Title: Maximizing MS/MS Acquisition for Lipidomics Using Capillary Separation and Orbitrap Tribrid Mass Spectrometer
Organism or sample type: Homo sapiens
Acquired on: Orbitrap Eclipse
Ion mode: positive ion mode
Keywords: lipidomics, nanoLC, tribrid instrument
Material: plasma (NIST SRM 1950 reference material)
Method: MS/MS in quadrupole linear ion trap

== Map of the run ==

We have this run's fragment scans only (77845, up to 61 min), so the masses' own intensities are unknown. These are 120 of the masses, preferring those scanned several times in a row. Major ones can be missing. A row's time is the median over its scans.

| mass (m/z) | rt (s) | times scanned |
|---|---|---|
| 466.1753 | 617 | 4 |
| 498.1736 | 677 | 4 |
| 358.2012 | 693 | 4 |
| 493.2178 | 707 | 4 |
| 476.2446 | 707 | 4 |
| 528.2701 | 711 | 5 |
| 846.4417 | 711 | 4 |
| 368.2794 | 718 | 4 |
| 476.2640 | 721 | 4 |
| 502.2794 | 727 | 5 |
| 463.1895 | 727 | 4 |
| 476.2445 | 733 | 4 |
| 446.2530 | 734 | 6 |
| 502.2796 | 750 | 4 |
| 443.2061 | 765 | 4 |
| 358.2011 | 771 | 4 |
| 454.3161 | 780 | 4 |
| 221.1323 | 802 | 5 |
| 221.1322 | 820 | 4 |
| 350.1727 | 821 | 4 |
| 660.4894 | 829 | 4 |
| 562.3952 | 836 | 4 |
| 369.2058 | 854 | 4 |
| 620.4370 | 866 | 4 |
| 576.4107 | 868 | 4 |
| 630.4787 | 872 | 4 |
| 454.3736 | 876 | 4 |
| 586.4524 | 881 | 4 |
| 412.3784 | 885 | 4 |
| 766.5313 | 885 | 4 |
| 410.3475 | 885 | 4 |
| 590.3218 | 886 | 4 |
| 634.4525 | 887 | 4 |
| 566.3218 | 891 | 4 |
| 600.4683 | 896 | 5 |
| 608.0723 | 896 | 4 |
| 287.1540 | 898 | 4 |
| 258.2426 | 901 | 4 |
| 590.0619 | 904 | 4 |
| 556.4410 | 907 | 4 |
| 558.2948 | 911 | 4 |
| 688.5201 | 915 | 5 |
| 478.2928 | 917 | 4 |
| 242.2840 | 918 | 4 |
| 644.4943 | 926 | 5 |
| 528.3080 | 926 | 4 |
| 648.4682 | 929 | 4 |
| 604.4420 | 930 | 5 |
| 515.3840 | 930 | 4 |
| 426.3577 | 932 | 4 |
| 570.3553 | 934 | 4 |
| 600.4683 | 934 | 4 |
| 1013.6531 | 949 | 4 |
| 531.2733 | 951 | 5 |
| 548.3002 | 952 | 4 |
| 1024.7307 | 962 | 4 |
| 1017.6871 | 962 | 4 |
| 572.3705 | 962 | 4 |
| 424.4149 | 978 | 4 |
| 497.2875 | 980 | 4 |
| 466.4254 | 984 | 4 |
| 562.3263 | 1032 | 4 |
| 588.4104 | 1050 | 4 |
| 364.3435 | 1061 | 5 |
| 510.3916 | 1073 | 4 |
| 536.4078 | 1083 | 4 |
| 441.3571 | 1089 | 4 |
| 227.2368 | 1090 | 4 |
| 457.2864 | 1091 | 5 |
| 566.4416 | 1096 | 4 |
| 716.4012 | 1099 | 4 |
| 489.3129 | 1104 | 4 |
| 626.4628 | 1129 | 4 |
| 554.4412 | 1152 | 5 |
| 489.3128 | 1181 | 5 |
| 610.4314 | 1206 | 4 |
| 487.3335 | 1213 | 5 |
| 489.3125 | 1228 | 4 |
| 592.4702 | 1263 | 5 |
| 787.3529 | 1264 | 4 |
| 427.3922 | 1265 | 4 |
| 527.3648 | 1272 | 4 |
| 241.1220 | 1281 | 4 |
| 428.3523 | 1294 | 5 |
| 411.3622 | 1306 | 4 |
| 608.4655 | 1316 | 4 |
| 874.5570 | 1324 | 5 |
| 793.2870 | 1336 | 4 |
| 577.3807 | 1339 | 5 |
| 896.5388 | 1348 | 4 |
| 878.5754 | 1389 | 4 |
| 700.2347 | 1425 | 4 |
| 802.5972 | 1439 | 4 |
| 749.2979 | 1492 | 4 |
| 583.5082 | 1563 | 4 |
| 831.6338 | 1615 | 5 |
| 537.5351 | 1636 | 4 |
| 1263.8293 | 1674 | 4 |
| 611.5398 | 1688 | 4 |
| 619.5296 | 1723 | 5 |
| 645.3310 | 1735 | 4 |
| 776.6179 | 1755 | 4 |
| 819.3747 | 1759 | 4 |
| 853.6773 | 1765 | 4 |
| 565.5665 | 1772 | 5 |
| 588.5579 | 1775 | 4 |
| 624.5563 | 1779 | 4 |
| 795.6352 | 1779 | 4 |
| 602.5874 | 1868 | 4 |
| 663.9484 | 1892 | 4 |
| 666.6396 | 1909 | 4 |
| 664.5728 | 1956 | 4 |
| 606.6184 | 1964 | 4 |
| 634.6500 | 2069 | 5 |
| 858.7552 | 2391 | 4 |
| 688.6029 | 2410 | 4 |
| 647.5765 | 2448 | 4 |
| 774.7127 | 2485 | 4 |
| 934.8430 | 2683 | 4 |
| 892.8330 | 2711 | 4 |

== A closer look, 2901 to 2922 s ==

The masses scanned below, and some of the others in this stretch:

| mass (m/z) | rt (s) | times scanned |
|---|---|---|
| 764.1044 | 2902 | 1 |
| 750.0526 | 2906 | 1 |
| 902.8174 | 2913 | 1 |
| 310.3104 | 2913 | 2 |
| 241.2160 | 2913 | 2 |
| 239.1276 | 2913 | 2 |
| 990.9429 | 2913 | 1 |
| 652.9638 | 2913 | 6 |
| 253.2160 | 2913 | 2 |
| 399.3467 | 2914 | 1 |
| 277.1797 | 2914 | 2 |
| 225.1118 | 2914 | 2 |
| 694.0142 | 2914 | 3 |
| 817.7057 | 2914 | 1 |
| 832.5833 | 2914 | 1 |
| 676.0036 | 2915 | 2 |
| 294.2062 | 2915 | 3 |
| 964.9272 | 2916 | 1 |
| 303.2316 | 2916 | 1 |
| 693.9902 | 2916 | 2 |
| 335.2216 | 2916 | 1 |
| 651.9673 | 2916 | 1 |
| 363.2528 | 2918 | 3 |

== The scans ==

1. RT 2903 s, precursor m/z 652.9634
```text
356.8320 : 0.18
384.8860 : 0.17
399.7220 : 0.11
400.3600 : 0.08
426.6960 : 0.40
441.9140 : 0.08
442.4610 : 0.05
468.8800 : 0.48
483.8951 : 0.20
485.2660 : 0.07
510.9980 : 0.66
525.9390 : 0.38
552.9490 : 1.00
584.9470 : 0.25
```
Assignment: Reads as inorganic or metal-containing ion.

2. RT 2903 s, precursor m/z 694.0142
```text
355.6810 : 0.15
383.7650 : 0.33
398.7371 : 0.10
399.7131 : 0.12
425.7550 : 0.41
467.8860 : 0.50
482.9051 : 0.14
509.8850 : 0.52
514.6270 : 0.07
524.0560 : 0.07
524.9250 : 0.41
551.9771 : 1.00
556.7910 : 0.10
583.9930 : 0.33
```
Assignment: Reads as inorganic or metal-containing ion.

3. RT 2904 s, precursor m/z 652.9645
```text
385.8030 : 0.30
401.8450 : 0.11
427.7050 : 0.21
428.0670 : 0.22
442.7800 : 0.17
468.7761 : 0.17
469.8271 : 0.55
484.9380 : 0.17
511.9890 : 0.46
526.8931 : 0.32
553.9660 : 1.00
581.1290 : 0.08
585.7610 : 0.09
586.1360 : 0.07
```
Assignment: Reads as inorganic or metal-containing ion.

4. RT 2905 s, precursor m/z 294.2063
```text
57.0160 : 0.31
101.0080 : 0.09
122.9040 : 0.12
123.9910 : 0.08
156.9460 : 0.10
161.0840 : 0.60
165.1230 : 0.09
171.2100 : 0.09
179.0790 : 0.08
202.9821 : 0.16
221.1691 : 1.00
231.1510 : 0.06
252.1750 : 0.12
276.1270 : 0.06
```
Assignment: Ion formula probably C17H28NO3+. Much of the strong signal is not assigned to this ion.

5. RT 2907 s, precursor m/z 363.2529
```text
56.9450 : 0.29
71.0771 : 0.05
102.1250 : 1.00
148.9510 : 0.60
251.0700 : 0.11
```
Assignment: Ion formula probably C22H35O4+. Much of the strong signal is not assigned to this ion.

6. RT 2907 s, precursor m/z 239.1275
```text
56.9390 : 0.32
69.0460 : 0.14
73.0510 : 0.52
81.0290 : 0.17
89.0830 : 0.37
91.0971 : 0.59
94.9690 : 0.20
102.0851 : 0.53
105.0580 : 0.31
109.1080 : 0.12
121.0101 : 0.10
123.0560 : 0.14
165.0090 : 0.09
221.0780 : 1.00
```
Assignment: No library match. No formula scored well.

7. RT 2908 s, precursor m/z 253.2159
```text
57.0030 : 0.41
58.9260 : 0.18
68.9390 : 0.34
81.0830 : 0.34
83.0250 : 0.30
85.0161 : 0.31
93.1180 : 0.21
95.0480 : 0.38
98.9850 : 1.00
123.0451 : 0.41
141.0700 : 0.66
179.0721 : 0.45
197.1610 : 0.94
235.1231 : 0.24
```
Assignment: Ion formula probably C16H29O2+. The call may need more than this one scan. Much of the strong signal is not assigned to this ion.

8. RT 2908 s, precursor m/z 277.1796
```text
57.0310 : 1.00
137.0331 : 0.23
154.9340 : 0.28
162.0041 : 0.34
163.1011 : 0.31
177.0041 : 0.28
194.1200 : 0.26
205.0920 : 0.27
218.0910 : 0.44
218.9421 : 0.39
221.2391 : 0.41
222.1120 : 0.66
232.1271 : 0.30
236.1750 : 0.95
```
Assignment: Ion formula probably C17H25O3+. Another ion of the same compound would help confirm this. Much of the strong signal is not assigned to this ion.

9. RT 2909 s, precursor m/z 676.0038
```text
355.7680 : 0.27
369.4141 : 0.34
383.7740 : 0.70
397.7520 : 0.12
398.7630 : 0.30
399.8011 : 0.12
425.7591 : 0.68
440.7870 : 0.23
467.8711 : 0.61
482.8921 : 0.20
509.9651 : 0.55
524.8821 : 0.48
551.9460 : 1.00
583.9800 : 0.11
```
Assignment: Reads as inorganic or metal-containing ion.

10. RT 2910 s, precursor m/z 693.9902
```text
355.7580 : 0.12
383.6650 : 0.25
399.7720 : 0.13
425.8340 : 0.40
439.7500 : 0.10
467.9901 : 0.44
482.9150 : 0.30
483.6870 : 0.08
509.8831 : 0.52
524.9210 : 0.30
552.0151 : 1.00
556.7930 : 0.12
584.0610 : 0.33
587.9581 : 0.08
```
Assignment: Reads as inorganic or metal-containing ion.

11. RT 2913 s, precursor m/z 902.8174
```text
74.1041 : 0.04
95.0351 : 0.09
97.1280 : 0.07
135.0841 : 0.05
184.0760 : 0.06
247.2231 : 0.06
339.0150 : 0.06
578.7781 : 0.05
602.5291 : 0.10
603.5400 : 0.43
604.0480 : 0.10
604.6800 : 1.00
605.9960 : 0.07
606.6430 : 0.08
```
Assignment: Composition C57H108NO6+; not identified further.

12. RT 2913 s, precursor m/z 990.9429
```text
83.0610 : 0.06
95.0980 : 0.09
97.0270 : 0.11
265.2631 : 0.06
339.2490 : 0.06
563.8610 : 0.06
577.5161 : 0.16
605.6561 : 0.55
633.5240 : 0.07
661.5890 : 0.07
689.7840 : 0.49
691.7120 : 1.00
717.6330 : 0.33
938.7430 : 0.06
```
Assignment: Ion formula probably C63H124NO6+.

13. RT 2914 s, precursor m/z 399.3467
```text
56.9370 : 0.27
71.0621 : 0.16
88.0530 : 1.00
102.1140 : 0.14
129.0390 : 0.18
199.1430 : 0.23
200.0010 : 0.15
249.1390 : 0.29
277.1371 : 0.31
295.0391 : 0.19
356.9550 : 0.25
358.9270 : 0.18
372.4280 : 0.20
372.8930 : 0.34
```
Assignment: Ion formula probably C24H47O4+. Much of the strong signal is not assigned to this ion.

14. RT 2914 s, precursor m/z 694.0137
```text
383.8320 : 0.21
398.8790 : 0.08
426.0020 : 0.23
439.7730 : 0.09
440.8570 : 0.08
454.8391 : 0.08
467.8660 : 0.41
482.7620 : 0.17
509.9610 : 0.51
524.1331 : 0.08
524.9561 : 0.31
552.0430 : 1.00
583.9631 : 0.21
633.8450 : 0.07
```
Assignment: Reads as inorganic or metal-containing ion.

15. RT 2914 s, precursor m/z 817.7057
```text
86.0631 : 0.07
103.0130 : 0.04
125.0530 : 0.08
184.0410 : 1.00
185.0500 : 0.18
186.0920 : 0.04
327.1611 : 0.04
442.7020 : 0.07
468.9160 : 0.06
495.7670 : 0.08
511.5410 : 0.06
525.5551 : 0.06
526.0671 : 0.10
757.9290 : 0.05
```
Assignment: Ion formula probably C47H96N2O6P+. The selected precursor is its M+2 isotope peak.

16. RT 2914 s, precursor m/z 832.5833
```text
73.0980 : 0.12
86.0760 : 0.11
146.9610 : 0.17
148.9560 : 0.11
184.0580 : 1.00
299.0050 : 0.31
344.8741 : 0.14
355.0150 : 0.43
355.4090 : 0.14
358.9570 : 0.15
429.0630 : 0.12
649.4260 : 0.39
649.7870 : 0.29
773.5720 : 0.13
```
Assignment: Ion formula probably C48H83NO8P+. This scan alone may not settle the call.

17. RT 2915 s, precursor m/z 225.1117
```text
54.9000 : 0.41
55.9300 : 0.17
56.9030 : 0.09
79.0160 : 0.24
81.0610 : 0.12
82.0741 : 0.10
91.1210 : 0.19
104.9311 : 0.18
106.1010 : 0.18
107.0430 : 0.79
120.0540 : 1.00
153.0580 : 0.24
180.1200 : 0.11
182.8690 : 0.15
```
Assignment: Ion formula probably C12H17O4+. This scan alone may not settle the call. Much of the strong signal is not assigned to this ion.

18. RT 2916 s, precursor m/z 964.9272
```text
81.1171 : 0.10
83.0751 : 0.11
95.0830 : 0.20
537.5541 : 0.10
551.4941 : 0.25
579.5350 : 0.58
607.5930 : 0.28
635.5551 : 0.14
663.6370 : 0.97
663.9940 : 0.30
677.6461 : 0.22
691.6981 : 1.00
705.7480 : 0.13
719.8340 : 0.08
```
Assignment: Level 3: TG 58:0 | C61H118O6 | [M+NH4]+. Only the total of carbons and double bonds is known.
Peaks:
  m/z 579.5350 C37H71O4+
  m/z 705.7480 C48H97O2+

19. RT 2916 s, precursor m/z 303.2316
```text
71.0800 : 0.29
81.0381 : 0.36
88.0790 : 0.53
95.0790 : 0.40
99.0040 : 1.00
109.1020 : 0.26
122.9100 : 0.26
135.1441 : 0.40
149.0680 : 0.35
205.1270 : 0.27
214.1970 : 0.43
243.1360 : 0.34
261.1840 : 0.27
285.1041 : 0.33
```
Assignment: Ion formula probably C20H31O2+. Much of the strong signal is not assigned to this ion.

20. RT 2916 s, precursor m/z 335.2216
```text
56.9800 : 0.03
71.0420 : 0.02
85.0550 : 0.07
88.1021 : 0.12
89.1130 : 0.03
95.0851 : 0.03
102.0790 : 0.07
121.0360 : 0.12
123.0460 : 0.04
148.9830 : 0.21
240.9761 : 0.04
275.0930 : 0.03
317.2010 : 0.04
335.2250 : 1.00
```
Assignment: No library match. No formula scored well.

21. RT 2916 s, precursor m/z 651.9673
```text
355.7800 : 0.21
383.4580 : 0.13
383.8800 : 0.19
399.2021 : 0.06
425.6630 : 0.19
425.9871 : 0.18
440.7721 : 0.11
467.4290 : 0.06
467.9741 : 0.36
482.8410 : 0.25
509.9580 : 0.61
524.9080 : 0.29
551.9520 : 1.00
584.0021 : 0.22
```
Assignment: Reads as inorganic or metal-containing ion.

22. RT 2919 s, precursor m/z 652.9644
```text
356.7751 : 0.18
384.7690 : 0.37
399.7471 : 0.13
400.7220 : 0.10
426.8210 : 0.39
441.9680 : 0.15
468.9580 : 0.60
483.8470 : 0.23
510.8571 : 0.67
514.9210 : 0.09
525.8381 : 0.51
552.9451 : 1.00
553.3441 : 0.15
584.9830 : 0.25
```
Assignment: Reads as inorganic or metal-containing ion.

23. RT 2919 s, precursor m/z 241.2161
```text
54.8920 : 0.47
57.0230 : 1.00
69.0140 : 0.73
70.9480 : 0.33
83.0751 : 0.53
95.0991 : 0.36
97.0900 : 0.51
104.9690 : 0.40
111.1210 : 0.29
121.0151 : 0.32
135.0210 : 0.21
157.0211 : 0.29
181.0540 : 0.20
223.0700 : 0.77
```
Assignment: Ion formula probably C15H29O2+. This scan alone may not settle the call. Much of the strong signal is not assigned to this ion.

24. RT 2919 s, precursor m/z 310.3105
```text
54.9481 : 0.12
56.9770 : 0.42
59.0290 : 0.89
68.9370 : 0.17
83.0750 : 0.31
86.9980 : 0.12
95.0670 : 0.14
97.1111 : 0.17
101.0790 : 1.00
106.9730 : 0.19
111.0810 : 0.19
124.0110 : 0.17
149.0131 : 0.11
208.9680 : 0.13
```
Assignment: Ion formula probably C20H40NO+. Much of the strong signal is not assigned to this ion.

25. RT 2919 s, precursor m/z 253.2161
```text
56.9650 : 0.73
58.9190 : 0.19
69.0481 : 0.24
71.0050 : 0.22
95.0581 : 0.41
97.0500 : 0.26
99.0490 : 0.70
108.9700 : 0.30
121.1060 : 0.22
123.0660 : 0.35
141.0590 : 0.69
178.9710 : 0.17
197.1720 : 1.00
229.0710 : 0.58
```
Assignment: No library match. No formula scored well.

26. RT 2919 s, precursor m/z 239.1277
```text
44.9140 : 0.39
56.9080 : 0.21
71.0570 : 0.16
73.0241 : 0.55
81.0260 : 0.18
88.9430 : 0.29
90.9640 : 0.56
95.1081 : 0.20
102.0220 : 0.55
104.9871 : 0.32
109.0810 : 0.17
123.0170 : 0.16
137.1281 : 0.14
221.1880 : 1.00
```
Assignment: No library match. No formula scored well.

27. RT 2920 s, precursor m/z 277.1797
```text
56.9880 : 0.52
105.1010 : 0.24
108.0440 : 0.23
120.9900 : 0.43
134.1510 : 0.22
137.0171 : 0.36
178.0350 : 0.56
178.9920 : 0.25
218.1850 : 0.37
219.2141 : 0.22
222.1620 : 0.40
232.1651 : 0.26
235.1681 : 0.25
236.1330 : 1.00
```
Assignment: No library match. No formula scored well. Losses from the precursor: C2H2O to 235.1681.

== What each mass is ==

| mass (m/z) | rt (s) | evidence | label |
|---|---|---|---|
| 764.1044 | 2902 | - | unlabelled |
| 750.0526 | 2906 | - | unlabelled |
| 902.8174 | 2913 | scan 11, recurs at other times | probably C57H108NO6+ (perhaps background, or a peak's tail) |
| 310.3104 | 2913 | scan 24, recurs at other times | tentatively C20H40NO+ (the spectrum may be mixed) (perhaps background, or a peak's tail) |
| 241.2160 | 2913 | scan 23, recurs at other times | tentatively C15H29O2+ (the spectrum may be mixed) (perhaps background, or a peak's tail) |
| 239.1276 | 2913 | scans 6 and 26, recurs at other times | unlabelled (perhaps background, or a peak's tail) |
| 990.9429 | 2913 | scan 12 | tentatively C63H124NO6+ |
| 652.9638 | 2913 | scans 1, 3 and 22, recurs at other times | probably an inorganic or metal-containing ion (perhaps background, or a peak's tail) |
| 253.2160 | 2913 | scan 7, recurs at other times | tentatively C16H29O2+ (the spectrum may be mixed) (perhaps background, or a peak's tail) |
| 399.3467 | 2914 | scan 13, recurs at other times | tentatively C24H47O4+ (the spectrum may be mixed) (perhaps background, or a peak's tail) |
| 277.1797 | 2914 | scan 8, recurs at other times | tentatively C17H25O3+ (the spectrum may be mixed) (perhaps background, or a peak's tail) |
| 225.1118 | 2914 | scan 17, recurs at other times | tentatively C12H17O4+ (the spectrum may be mixed) (perhaps background, or a peak's tail) |
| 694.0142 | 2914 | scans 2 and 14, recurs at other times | probably an inorganic or metal-containing ion (perhaps background, or a peak's tail) |
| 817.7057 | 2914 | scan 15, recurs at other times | perhaps an isotope peak of C47H96N2O6P+ (perhaps background, or a peak's tail) |
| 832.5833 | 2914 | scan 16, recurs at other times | tentatively C48H83NO8P+ (perhaps background, or a peak's tail) |
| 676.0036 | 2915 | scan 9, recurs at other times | probably an inorganic or metal-containing ion (perhaps background, or a peak's tail) |
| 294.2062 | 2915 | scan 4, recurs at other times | tentatively C17H28NO3+ (the spectrum may be mixed) (perhaps background, or a peak's tail) |
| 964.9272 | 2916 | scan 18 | TG 58:0, C61H118O6 [M+NH4]+ |
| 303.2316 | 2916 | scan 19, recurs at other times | tentatively C20H31O2+ (the spectrum may be mixed) (perhaps background, or a peak's tail) |
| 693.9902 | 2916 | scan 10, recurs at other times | probably an inorganic or metal-containing ion (perhaps background, or a peak's tail) |
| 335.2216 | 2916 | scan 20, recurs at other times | unlabelled (perhaps background, or a peak's tail) |
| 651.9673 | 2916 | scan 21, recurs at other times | probably an inorganic or metal-containing ion (perhaps background, or a peak's tail) |
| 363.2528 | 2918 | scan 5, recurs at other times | tentatively C22H35O4+ (the spectrum may be mixed) (perhaps background, or a peak's tail) |